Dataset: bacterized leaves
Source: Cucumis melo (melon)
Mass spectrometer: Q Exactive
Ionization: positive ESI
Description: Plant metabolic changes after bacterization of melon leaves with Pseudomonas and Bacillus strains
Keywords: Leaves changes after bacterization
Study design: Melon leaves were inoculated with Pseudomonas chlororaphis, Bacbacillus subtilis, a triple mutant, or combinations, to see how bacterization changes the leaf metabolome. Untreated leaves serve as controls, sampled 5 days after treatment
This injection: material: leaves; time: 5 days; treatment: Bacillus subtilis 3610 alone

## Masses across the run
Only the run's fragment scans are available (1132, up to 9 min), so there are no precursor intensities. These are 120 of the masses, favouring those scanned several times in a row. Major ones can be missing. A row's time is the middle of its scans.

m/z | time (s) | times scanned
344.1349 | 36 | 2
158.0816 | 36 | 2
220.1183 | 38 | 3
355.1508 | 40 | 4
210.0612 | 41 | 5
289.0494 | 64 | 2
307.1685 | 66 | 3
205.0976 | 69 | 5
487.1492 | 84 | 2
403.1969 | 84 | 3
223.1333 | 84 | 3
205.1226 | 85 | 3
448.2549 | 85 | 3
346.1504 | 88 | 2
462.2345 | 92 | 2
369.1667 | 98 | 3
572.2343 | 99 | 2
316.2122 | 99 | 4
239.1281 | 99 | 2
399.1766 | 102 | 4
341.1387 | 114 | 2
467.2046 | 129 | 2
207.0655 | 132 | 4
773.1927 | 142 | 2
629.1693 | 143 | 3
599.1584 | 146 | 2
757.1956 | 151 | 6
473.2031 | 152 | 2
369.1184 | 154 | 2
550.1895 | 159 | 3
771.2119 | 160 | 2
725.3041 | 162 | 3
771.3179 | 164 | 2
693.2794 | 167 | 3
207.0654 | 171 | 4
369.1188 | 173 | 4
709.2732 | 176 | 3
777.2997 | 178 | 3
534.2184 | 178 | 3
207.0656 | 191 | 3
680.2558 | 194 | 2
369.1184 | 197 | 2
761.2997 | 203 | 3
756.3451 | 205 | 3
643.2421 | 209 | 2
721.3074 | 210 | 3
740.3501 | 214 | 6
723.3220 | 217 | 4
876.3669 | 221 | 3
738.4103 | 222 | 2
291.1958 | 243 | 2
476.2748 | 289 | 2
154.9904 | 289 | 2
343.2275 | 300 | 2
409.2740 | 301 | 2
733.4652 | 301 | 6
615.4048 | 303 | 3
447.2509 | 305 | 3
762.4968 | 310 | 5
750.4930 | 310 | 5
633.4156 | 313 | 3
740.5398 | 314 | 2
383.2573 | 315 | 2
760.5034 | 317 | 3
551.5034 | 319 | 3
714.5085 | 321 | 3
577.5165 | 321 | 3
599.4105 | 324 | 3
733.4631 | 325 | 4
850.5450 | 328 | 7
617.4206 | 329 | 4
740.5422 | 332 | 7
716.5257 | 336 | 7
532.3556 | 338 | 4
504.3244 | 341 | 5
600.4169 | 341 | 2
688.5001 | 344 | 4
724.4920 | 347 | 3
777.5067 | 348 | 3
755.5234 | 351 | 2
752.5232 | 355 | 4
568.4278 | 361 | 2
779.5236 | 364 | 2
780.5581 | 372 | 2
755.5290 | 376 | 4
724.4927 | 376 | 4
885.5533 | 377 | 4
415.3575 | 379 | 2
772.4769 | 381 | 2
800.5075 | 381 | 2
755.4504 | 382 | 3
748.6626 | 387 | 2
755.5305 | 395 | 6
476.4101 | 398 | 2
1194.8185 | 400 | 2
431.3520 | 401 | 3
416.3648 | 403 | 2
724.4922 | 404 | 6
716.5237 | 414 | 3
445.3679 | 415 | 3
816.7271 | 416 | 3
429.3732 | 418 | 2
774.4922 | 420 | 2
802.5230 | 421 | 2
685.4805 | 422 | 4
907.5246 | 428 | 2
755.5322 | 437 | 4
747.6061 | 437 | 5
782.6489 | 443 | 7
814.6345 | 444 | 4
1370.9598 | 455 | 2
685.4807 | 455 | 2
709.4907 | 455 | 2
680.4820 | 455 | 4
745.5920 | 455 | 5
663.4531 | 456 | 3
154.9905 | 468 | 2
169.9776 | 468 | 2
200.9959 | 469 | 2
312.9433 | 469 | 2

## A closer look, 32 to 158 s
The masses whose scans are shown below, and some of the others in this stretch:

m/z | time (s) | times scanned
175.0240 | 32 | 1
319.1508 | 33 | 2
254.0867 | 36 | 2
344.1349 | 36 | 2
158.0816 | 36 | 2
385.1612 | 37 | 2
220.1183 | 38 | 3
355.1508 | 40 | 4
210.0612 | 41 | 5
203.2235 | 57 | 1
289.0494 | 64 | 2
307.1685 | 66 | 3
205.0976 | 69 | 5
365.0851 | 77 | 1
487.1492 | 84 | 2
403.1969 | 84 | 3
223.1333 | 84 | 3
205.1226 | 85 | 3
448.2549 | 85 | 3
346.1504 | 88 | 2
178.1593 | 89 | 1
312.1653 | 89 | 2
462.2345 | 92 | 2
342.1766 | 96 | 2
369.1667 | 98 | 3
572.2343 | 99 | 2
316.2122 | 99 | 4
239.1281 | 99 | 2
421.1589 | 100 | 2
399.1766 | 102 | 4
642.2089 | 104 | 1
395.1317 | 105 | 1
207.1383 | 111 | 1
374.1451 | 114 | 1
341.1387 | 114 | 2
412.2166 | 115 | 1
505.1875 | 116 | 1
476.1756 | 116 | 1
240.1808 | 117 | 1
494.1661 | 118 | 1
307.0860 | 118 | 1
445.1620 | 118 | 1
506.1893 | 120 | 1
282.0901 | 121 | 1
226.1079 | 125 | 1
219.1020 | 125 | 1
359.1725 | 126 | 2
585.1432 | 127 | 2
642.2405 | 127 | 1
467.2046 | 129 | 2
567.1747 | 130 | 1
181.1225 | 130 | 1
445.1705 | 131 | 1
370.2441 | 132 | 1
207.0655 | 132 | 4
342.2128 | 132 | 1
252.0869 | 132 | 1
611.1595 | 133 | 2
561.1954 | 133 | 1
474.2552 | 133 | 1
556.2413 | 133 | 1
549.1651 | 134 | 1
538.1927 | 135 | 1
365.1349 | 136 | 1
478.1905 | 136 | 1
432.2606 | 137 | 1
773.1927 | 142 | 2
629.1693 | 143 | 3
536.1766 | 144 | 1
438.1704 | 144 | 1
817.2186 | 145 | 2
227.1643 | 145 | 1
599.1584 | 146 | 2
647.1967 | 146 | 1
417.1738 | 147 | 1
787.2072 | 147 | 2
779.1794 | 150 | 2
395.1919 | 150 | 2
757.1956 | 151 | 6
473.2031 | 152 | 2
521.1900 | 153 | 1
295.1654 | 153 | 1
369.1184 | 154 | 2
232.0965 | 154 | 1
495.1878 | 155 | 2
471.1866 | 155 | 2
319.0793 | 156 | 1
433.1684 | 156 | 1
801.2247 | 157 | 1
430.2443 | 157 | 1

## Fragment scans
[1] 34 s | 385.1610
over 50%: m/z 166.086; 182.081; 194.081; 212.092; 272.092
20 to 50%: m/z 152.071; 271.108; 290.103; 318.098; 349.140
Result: Composition C17H25N2O8+; not identified further. This ion alone may not settle the call. Estimated probability 0.94.
Peak assignments: 349.140: C17H21N2O6+; 318.098: C16H16NO6+; 290.103: C15H16NO5+; 272.092: C15H14NO4+; 271.108: C15H15N2O3+; 212.092: C10H14NO4+; 194.081: C10H12NO3+; 182.081: C9H12NO3+; 166.086: C9H12NO2+; 152.071: C8H10NO2+

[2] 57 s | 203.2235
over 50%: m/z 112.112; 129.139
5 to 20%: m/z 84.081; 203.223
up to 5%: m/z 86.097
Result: C10H26N4, seen as [M+H]+; assigned to Spermine, NCCCNCCCCNCCCN. Estimated probability 0.92. Class: Organonitrogen compounds.
Structure candidates for C10H26N4 [M+H]+, most likely first: Spermine, NCCCNCCCCNCCCN: 92%; something else: 8%
Peak assignments: 203.223: precursor; 129.139: C7H17N2+; 84.081: C5H10N+

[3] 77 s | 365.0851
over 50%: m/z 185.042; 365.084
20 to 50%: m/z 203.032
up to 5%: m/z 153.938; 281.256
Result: Composition C15H18NaO9+; not identified further. Estimated probability 0.91.
Structure candidates for C15H18O9 [M+Na]+, most likely first: Caffeic acid 3-glucoside, O=C(O)C=Cc1ccc(O)c(OC2OC(CO)C(O)C(O)C2O)c1: 18%; Glucocaffeic acid, O=C(O)C=Cc1ccc(OC2OC(CO)C(O)C(O)C2O)c(O)c1: 6%; CC(=O)OC(=O)c1ccccc1OC1OC(CO)C(O)C(O)C1O: 3%; O=C(O)C(=Cc1ccc(O)cc1)OC1OC(CO)C(O)C(O)C1O: 3%; something else: 70%
Peak assignments: 365.084: precursor; 203.032: C9H8NaO4+; 185.042: C6H10NaO5+

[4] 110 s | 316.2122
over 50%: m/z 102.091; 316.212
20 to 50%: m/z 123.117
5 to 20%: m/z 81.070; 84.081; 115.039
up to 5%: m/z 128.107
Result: Likely formula C16H29NO5 ([M+H]+, ion C16H30NO5+). Estimated probability 0.91. Class: Fatty Acyls.
Structure candidates for C16H29NO5 [M+H]+, most likely first: COC(=O)CCC(=O)OCCN1C(C)(C)CC(O)CC1(C)C: 11%; CC1(C)CC(OC(=O)CCCC(=O)O)CC(C)(C)N1CCO (in silico): 3%; COC(=O)CCC(=O)OC1CC(C)(C)N(CCO)C(C)(C)C1 (in silico): 3%; something else: 83%
Peak assignments: 316.212: precursor; 123.117: C9H15+; 115.039: C5H7O3+; 102.091: C5H12NO+; 84.081: C5H10N+; 81.070: C6H9+

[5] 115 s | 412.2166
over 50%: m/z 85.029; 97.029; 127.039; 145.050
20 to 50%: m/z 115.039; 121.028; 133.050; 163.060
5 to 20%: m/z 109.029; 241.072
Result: Tentative composition C17H34NO10+. This ion alone may not settle the call. Estimated probability 0.55.
Peak assignments: 163.060: C6H11O5+; 145.050: C6H9O4+; 133.050: C5H9O4+; 127.039: C6H7O3+; 121.028: C7H5O2+; 115.039: C5H7O3+; 109.029: C6H5O2+; 97.029: C5H5O2+; 85.029: C4H5O2+

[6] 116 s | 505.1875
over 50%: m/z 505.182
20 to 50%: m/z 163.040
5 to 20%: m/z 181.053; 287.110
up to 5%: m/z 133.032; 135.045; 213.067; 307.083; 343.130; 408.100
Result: Candidate ion formulas, none certain: C24H34NaO8S+, score 0.55. Top candidate: [M+Na]+ of C24H34O8S. Under C24H34NaO8S+: fragments: 307.083 C10H20NaO7S+, 181.053 C6H13O4S+, 163.040 C9H7O3+, 133.032 C5H9O2S+.

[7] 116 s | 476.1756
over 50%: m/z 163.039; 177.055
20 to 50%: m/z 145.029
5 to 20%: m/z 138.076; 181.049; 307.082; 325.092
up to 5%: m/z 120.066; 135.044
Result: Tentative composition C20H30NO12+. A better scan would help confirm this. Estimated probability 0.55.
Peak assignments: 325.092: C15H17O8+; 181.049: C9H9O4+; 177.055: C10H9O3+; 163.039: C9H7O3+; 145.029: C9H5O2+

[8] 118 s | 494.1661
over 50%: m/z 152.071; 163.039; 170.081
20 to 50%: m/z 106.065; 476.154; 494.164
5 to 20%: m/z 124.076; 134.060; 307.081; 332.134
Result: Composition C23H28NO11+; not identified further. Estimated probability 0.96.
Peak assignments: 494.164: precursor; 476.154: C23H26NO10+; 332.134: C14H22NO8+; 307.081: C15H15O7+; 170.081: C8H12NO3+; 163.039: C9H7O3+; 152.071: C8H10NO2+; 134.060: C8H8NO+; 124.076: C7H10NO+; 106.065: C7H8N+

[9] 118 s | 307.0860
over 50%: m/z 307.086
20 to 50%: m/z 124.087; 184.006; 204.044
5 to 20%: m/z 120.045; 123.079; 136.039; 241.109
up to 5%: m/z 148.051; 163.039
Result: [M+H]+ of C13H14N4O3S, probably Cc1cc(C)nc(NS(=O)(=O)c2ccc(NC=O)cc2)n1. Estimated probability 0.73.
Structure candidates for C13H14N4O3S [M+H]+, most likely first: Cc1cc(C)nc(NS(=O)(=O)c2ccc(NC=O)cc2)n1: 73%; something else: 27%
Peak assignments: 307.086: precursor; 241.109: C13H13N4O+; 204.044: C6H10N3O3S+; 184.006: C7H6NO3S+; 163.039: C9H7O3+; 148.051: C7H6N3O+; 136.039: C7H6NO2+; 124.087: C6H10N3+; 123.079: C6H9N3+•; 120.045: C7H6NO+

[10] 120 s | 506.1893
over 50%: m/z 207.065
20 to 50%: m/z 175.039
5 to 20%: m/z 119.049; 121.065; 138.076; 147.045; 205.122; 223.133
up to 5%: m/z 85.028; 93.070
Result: Low-mass fragments fit 121.065 C8H9O+. Candidate ion formulas, none certain: C21H32NO13+, score 0.44.

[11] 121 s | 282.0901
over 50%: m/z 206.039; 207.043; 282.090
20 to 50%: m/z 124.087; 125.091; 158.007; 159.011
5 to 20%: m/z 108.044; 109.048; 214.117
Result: Low-mass fragments fit 124.087 C6H10N3+, 108.044 C6H6NO+.

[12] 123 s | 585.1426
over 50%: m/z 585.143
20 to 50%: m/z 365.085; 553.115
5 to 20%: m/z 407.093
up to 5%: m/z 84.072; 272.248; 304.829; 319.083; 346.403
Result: Tentative composition C23H30NaO16+. Estimated probability 0.66.
Peak assignments: 585.143: precursor; 553.115: C22H26NaO15+; 365.085: C15H18NaO9+

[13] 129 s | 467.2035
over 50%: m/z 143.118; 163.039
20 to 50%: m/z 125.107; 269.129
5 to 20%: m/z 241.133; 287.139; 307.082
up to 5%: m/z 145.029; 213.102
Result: Tentative composition C22H31N2O9+. Estimated probability 0.68.
Peak assignments: 307.082: C15H15O7+; 287.139: C16H19N2O3+; 269.129: C16H17N2O2+; 241.133: C15H17N2O+; 163.039: C9H7O3+; 145.029: C9H5O2+; 143.118: C7H15N2O+; 125.107: C7H13N2+

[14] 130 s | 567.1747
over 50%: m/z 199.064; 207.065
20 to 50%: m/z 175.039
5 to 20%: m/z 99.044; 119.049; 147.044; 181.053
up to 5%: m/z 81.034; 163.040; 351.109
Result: Tentative composition C23H35O14S+. This ion alone may not settle the call. Estimated probability 0.76.
Peak assignments: 207.065: C11H11O4+; 199.064: C6H15O5S+; 181.053: C6H13O4S+; 175.039: C10H7O3+; 147.044: C9H7O2+; 119.049: C8H7O+; 99.044: C5H7O2+

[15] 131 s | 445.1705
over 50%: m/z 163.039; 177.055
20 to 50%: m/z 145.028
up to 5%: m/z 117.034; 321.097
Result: Best formula C20H28O11 as [M+H]+; not identified further.
Peak assignments: 177.055: C10H9O3+; 163.039: C9H7O3+; 145.028: C9H5O2+

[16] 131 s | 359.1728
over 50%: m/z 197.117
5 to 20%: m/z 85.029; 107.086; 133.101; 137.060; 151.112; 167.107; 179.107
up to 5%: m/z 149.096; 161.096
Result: Low-mass fragments fit 151.112 C10H15O+, 133.101 C10H13+, 107.086 C8H11+, 85.029 C4H5O2+. Candidate ion formulas, none certain: C18H23N4O4+, score 0.10.

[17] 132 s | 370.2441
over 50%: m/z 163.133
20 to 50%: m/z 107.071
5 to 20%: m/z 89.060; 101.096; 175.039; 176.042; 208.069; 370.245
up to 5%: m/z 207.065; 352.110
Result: Candidate ion formulas, none certain: C16H36NO8+, score 0.53. Top candidate: [M+NH4]+ of C16H32O8. Under C16H36NO8+: assigned ions: 163.133 C8H19O3+, 107.071 C4H11O3+, 101.096 C6H13O+, 89.060 C4H9O2+.

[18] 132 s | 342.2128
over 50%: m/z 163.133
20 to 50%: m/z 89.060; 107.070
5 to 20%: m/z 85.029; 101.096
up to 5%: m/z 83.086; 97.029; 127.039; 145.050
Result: [M+NH4]+ of C14H28O8; probably CCCCOCCOCCOC1OC(CO)C(O)C(O)C1O or a near isomer. Estimated probability 0.74.
Peak assignments: 163.133: C8H19O3+; 107.070: C4H11O3+; 101.096: C6H13O+; 89.060: C4H9O2+; 85.029: C4H5O2+

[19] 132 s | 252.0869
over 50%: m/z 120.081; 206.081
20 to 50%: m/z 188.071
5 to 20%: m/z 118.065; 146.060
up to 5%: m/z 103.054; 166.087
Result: [M+H]+ of C12H13NO5, probably n-carboxyacetyl-d-phenylalanine, O=C(O)CC(=O)NC(Cc1ccccc1)C(=O)O. Estimated probability 0.75. Class: Carboxylic acids and derivatives.
Structure candidates for C12H13NO5 [M+H]+, most likely first: n-carboxyacetyl-d-phenylalanine, O=C(O)CC(=O)NC(Cc1ccccc1)C(=O)O: 75%; something else: 25%
Peak assignments: 206.081: C11H12NO3+; 188.071: C11H10NO2+; 146.060: C9H8NO+; 120.081: C8H10N+ phenylalanine immonium; 118.065: C8H8N+

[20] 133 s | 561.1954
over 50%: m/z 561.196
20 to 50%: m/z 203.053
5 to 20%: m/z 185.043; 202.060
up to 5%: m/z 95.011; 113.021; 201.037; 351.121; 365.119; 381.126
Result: Tentatively COc1cc(C(OC2OC(CO)C(O)C(O)C2O)C(CO)Oc2ccc(C=CCO)cc2OC)ccc1O or a related isomer (C26H34O12, [M+Na]+). Estimated probability 0.53.
Structure candidates for C26H34O12 [M+Na]+, most likely first: COc1cc(C(OC2OC(CO)C(O)C(O)C2O)C(CO)Oc2ccc(C=CCO)cc2OC)ccc1O: 23%; COc1ccc(C(OC2OC(CO)C(O)C(O)C2O)C(CO)Oc2ccc(C=CCO)cc2OC)cc1O: 10%; Citrusin A, COc1cc(C=CCO)ccc1OC(CO)C(O)c1ccc(OC2OC(CO)C(O)C(O)C2O)c(OC)c1: 6%; COc1cc(C(O)C(COC2OC(CO)C(O)C(O)C2O)Oc2ccc(C=CCO)cc2OC)ccc1O: 5%; something else: 56%
Peak assignments: 561.196: precursor; 351.121: C19H20NaO5+; 203.053: C6H12NaO6+; 202.060: C10H11NaO3+•; 201.037: C6H10NaO6+; 185.043: C6H10NaO5+; 113.021: C3H6NaO3+; 95.011: C3H4NaO2+

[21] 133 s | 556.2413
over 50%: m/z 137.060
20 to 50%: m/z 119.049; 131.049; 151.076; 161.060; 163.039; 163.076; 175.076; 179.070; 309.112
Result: Comes out with scan 20, and the two masses fit one molecule, C26H34O12, as [M+Na]+ there and [M+NH4]+ here. Tentatively COc1cc(C(OC2OC(CO)C(O)C(O)C2O)C(CO)Oc2ccc(C=CCO)cc2OC)ccc1O or a related isomer (C26H34O12, [M+NH4]+). Estimated probability 0.53.
Peak assignments: 179.070: C10H11O3+; 175.076: C11H11O2+; 163.076: C10H11O2+; 163.039: C9H7O3+; 161.060: C10H9O2+; 151.076: C9H11O2+; 137.060: C8H9O2+; 131.049: C9H7O+; 119.049: C8H7O+

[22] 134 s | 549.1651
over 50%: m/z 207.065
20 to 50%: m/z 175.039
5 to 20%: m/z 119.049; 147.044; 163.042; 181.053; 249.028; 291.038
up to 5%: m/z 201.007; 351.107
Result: Tentative composition C23H33O13S+. Estimated probability 0.83.
Peak assignments: 291.038: C7H15O10S+; 249.028: C5H13O9S+; 207.065: C11H11O4+; 181.053: C6H13O4S+; 175.039: C10H7O3+; 163.042: C6H11O3S+; 147.044: C9H7O2+; 119.049: C8H7O+

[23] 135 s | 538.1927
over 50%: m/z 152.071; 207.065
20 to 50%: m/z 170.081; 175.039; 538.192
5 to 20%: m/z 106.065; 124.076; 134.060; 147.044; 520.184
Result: Likely formula C25H31NO12 ([M+H]+, ion C25H32NO12+). Estimated probability 0.98.
Structure candidates for C25H31NO12 [M+H]+, most likely first: COc1cc(C=CC(=O)OCC2OC(OCc3cnc(C)c(O)c3CO)C(O)C(O)C2O)cc(OC)c1O (in silico): 19%; something else: 81%
Peak assignments: 538.192: precursor; 520.184: C25H30NO11+; 207.065: C11H11O4+; 175.039: C10H7O3+; 170.081: C8H12NO3+; 152.071: C8H10NO2+; 147.044: C9H7O2+; 134.060: C8H8NO+; 124.076: C7H10NO+; 106.065: C7H8N+

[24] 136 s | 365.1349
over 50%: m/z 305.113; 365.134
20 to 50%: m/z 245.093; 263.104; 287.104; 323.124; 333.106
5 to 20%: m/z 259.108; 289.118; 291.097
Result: Likely formula C17H20N2O7 ([M+H]+, ion C17H21N2O7+). Estimated probability 0.89.
Peak assignments: 365.134: precursor; 323.124: C15H19N2O6+; 305.113: C15H17N2O5+; 291.097: C14H15N2O5+; 289.118: C15H17N2O4+; 287.104: C15H15N2O4+; 263.104: C13H15N2O4+; 259.108: C14H15N2O3+; 245.093: C13H13N2O3+

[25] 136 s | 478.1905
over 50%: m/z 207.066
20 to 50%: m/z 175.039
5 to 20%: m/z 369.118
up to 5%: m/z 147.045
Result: Candidate ion formulas, none certain: C20H32NO12+, score 0.12.

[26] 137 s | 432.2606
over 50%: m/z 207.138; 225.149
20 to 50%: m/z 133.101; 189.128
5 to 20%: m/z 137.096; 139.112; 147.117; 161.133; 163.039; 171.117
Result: Candidate ion formulas, none certain: C21H38NO8+, score 0.57. Top candidate: [M+NH4]+ of C21H34O8. Under C21H38NO8+: assigned ions: 225.149 C13H21O3+, 207.138 C13H19O2+, 189.128 C13H17O+, 171.117 C13H15+, 163.039 C9H7O3+, 161.133 C12H17+, 147.117 C11H15+, 139.112 C9H15O+, 137.096 C9H13O+, 133.101 C10H13+.

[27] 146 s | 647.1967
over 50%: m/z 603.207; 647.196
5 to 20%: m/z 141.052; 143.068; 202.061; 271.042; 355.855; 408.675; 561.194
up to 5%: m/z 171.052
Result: Likely formula C29H36O15 ([M+Na]+, ion C29H36NaO15+). Estimated probability 0.90.
Structure candidates for C29H36O15 [M+Na]+, most likely first: COc1cc(C=CCO)ccc1OC(CO)C(O)c1ccc(OC2OC(COC(=O)CC(=O)O)C(O)C(O)C2O)c(OC)c1 (in silico): 15%; something else: 85%
Peak assignments: 647.196: precursor; 603.207: C28H36NaO13+; 561.194: C26H34NaO12+; 271.042: C9H12NaO8+; 202.061: C10H11NaO3+•; 143.068: C5H12NaO3+; 141.052: C5H10NaO3+

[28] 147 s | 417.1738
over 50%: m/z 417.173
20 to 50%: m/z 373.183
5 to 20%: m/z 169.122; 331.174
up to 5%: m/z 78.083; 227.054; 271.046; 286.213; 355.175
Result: Likely formula C17H30O10 ([M+Na]+, ion C17H30NaO10+). Estimated probability 0.98.
Peak assignments: 417.173: precursor; 373.183: C16H30NaO8+; 331.174: C14H28NaO7+; 169.122: C10H17O2+

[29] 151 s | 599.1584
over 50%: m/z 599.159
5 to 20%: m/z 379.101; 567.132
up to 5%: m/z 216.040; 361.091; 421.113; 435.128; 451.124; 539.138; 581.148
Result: Likely formula C24H32O16 ([M+Na]+, ion C24H32NaO16+). Estimated probability 0.89.
Peak assignments: 599.159: precursor; 581.148: C24H30NaO15+; 567.132: C23H28NaO15+; 539.138: C22H28NaO14+; 451.124: C21H23O11+; 379.101: C16H20NaO9+

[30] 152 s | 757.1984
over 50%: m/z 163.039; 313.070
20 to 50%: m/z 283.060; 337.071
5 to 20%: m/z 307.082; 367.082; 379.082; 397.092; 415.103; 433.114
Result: Tentatively O=C(C=Cc1ccc(O)c(O)c1)OCC1OC(OC2C(c3c(O)cc4oc(-c5ccc(O)cc5)cc(=O)c4c3O)OC(CO)C(O)C2O)C(O)C(O)C1O or a related isomer (C36H36O18, [M+H]+). Estimated probability 0.53.
Structure candidates for C36H36O18 [M+H]+, most likely first: O=C(C=Cc1ccc(O)c(O)c1)OCC1OC(OC2C(c3c(O)cc4oc(-c5ccc(O)cc5)cc(=O)c4c3O)OC(CO)C(O)C2O)C(O)C(O)C1O: 23%; Isovitexin 7-O-(6'''-caffeoyl)-glucopyranoside, O=C(C=Cc1ccc(O)c(O)c1)OCC1OC(Oc2cc3oc(-c4ccc(O)cc4)cc(=O)c3c(O)c2C2OC(CO)C(O)C(O)C2O)C(O)C(O)C1O: 8%; something else: 69%
Peak assignments: 433.114: C21H21O10+; 415.103: C21H19O9+; 397.092: C21H17O8+; 379.082: C21H15O7+; 367.082: C20H15O7+; 337.071: C19H13O6+; 313.070: C17H13O6+; 307.082: C15H15O7+; 283.060: C16H11O5+; 163.039: C9H7O3+

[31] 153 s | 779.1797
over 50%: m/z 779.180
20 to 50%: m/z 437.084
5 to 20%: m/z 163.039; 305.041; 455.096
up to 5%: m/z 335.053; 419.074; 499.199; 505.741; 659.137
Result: Elutes with scan 30, and the two masses fit one molecule, C36H36O18, as [M+H]+ there and [M+Na]+ here. From this scan alone: Tentatively Isovitexin 7-O-(6'''-caffeoyl)-glucopyranoside, O=C(C=Cc1ccc(O)c(O)c1)OCC1OC(Oc2cc3oc(-c4ccc(O)cc4)cc(=O)c3c(O)c2C2OC(CO)C(O)C(O)C2O)C(O)C(O)C1O or a related isomer (C36H36O18, [M+Na]+). Estimated probability 0.53.
Structure candidates for C36H36O18 [M+Na]+, most likely first: Isovitexin 7-O-(6'''-caffeoyl)-glucopyranoside, O=C(C=Cc1ccc(O)c(O)c1)OCC1OC(Oc2cc3oc(-c4ccc(O)cc4)cc(=O)c3c(O)c2C2OC(CO)C(O)C(O)C2O)C(O)C(O)C1O: 13%; O=C(C=Cc1ccc(O)c(O)c1)OCC1OC(OC2C(c3c(O)cc4oc(-c5ccc(O)cc5)cc(=O)c4c3O)OC(CO)C(O)C2O)C(O)C(O)C1O: 6%; something else: 81%
Peak assignments: 779.180: precursor; 499.199: C27H31O9+; 437.084: C21H18NaO9+; 419.074: C21H16NaO8+; 335.053: C17H12NaO6+; 305.041: C16H10NaO5+; 163.039: C9H7O3+

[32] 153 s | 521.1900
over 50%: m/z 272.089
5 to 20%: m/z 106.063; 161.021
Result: Composition C26H30N2NaO8+; not identified further. Estimated probability 0.97.
Peak assignments: 272.089: C13H15NNaO4+; 161.021: C7H6NaO3+; 106.063: C5H9NNa+

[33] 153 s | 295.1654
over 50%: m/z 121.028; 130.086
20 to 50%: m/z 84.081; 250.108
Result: Formula C15H22N2O4 ([M+H]+), rings plus double bonds: 6. No structure assigned.
Peak assignments: 250.108: C13H16NO4+; 130.086: C6H12NO2+; 121.028: C7H5O2+; 84.081: C5H10N+

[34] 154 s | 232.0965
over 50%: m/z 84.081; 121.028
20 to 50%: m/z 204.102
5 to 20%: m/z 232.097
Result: Composition C13H14NO3+; not identified further. Estimated probability 0.99.
Structure candidates for C13H15NO4 [M+H-H2O]+, most likely first: 1-[(2-hydroxybenzoyl)amino]cyclopentane-1-carboxylic acid, O=C(NC1(C(=O)O)CCCC1)c1ccccc1O: 26%; something else: 74%
Peak assignments: 232.097: precursor; 204.102: C12H14NO2+; 121.028: C7H5O2+; 84.081: C5H10N+

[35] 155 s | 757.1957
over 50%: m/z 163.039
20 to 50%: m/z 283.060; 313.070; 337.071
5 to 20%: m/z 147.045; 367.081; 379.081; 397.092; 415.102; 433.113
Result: Tentatively O=C(C=Cc1ccc(O)c(O)c1)OCC1OC(OC2C(c3c(O)cc4oc(-c5ccc(O)cc5)cc(=O)c4c3O)OC(CO)C(O)C2O)C(O)C(O)C1O or a related isomer (C36H36O18, [M+H]+). Estimated probability 0.53.
Structure candidates for C36H36O18 [M+H]+, most likely first: O=C(C=Cc1ccc(O)c(O)c1)OCC1OC(OC2C(c3c(O)cc4oc(-c5ccc(O)cc5)cc(=O)c4c3O)OC(CO)C(O)C2O)C(O)C(O)C1O: 23%; Isovitexin 7-O-(6'''-caffeoyl)-glucopyranoside, O=C(C=Cc1ccc(O)c(O)c1)OCC1OC(Oc2cc3oc(-c4ccc(O)cc4)cc(=O)c3c(O)c2C2OC(CO)C(O)C(O)C2O)C(O)C(O)C1O: 8%; something else: 69%
Peak assignments: 433.113: C21H21O10+; 415.102: C21H19O9+; 397.092: C21H17O8+; 379.081: C21H15O7+; 367.081: C20H15O7+; 337.071: C19H13O6+; 313.070: C17H13O6+; 283.060: C16H11O5+; 163.039: C9H7O3+; 147.045: C9H7O2+

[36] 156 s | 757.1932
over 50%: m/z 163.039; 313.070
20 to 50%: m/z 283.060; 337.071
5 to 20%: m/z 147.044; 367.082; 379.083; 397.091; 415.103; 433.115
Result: Candidate ion formulas, none certain: C43H33O13+, score 0.55. Top candidate: [M+H]+ of C43H32O13. Under C43H33O13+: peaks explained: 433.115 C21H21O10+, 415.103 C21H19O9+, 397.091 C21H17O8+, 379.083 C21H15O7+, 367.082 C20H15O7+, 337.071 C19H13O6+, 313.070 C17H13O6+, 283.060 C16H11O5+, 163.039 C9H7O3+, 147.044 C9H7O2+.

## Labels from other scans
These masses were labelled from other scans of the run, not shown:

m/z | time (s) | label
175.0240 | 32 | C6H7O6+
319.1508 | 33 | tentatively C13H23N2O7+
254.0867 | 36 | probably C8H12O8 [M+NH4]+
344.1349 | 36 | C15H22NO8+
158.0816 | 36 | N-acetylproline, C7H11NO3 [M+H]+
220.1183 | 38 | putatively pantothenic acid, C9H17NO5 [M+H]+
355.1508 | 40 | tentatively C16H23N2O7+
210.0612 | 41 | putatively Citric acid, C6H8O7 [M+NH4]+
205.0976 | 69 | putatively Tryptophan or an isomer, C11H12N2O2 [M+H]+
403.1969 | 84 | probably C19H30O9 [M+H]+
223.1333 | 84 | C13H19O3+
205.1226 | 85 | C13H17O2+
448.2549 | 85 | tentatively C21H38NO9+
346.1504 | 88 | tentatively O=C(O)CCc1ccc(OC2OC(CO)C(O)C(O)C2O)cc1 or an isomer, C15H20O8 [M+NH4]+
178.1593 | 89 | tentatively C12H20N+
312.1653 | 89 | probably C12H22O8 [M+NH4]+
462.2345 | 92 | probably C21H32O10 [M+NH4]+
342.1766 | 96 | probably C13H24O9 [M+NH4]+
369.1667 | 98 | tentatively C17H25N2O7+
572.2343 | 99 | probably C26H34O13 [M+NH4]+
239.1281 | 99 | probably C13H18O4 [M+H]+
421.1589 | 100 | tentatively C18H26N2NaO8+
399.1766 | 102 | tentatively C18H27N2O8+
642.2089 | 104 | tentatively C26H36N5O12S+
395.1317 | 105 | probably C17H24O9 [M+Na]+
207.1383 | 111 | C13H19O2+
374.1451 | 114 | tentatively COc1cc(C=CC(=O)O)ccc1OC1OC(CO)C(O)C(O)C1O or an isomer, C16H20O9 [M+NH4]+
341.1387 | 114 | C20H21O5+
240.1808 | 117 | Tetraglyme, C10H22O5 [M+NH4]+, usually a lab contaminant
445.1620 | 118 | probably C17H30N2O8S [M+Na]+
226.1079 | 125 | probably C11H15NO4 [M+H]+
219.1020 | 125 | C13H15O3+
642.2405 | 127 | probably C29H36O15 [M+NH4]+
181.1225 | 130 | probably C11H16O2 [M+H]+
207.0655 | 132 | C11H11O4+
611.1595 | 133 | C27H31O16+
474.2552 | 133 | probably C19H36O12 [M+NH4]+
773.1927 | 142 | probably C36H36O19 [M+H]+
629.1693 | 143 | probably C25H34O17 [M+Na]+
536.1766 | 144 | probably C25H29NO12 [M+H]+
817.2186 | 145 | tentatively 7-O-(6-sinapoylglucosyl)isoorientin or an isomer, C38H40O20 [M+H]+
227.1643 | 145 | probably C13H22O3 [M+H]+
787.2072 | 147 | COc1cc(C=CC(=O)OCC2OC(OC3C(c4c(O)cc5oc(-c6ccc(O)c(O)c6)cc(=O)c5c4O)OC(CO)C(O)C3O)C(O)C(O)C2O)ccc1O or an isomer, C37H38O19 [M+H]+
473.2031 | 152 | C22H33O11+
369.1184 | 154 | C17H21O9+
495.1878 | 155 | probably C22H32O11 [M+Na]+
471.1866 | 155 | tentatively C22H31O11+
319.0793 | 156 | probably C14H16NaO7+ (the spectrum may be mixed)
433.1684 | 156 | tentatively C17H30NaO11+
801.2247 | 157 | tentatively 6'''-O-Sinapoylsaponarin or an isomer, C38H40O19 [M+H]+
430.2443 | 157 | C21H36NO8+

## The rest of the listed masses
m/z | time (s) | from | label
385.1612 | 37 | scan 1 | probably C17H25N2O8+
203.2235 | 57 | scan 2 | Spermine, C10H26N4 [M+H]+
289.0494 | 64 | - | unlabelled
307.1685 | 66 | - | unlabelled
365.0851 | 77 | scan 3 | C15H18NaO9+
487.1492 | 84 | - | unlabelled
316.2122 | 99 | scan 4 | probably C16H29NO5 [M+H]+
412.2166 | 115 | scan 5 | tentatively C17H34NO10+
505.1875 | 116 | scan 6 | unlabelled
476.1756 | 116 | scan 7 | tentatively C20H30NO12+
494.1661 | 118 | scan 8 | C23H28NO11+
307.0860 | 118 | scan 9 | likely Cc1cc(C)nc(NS(=O)(=O)c2ccc(NC=O)cc2)n1, C13H14N4O3S [M+H]+
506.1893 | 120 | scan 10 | unlabelled
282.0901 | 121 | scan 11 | unlabelled
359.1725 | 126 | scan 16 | unlabelled
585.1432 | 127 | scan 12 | tentatively C23H30NaO16+
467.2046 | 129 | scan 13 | tentatively C22H31N2O9+
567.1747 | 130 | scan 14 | tentatively C23H35O14S+
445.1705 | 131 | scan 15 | probably C20H28O11 [M+H]+
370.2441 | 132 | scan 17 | unlabelled
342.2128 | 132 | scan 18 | likely CCCCOCCOCCOC1OC(CO)C(O)C(O)C1O or an isomer, C14H28O8 [M+NH4]+, usually a lab contaminant
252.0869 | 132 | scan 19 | likely n-carboxyacetyl-d-phenylalanine, C12H13NO5 [M+H]+
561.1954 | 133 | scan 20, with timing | probably [M+Na]+ of the molecule that gives 556.2413 (C26H34O12)
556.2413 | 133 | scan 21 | tentatively COc1cc(C(OC2OC(CO)C(O)C(O)C2O)C(CO)Oc2ccc(C=CCO)cc2OC)ccc1O or an isomer, C26H34O12 [M+NH4]+
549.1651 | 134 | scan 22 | tentatively C23H33O13S+
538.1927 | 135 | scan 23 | probably C25H31NO12 [M+H]+
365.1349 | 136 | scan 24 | probably C17H20N2O7 [M+H]+
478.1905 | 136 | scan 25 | unlabelled
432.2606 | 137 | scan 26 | unlabelled
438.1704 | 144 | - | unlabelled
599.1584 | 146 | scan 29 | probably C24H32O16 [M+Na]+
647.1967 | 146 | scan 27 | probably C29H36O15 [M+Na]+
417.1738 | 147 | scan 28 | probably C17H30O10 [M+Na]+
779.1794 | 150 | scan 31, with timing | tentatively Isovitexin 7-O-(6'''-caffeoyl)-glucopyranoside or an isomer, C36H36O18 [M+Na]+, though it may just be [M+Na]+ of the molecule that gives 757.1956 (C36H36O18)
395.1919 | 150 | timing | probably [M+H]+ of the molecule that gives 417.1738 (C17H30O10)
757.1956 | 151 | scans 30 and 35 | tentatively O=C(C=Cc1ccc(O)c(O)c1)OCC1OC(OC2C(c3c(O)cc4oc(-c5ccc(O)cc5)cc(=O)c4c3O)OC(CO)C(O)C2O)C(O)C(O)C1O or an isomer, C36H36O18 [M+H]+
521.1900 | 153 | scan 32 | C26H30N2NaO8+
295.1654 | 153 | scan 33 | probably C15H22N2O4 [M+H]+
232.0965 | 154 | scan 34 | C13H14NO3+

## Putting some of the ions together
- At 133 s, 2 masses probably come from one molecule, tentatively COc1cc(C(OC2OC(CO)C(O)C(O)C2O)C(CO)Oc2ccc(C=CCO)cc2OC)ccc1O or an isomer (C26H34O12): 556.2413 [M+NH4]+ and 561.1954 [M+Na]+.
- At 147 s, 2 masses probably come from one molecule, C17H30O10: 417.1738 [M+Na]+ and 395.1919 [M+H]+.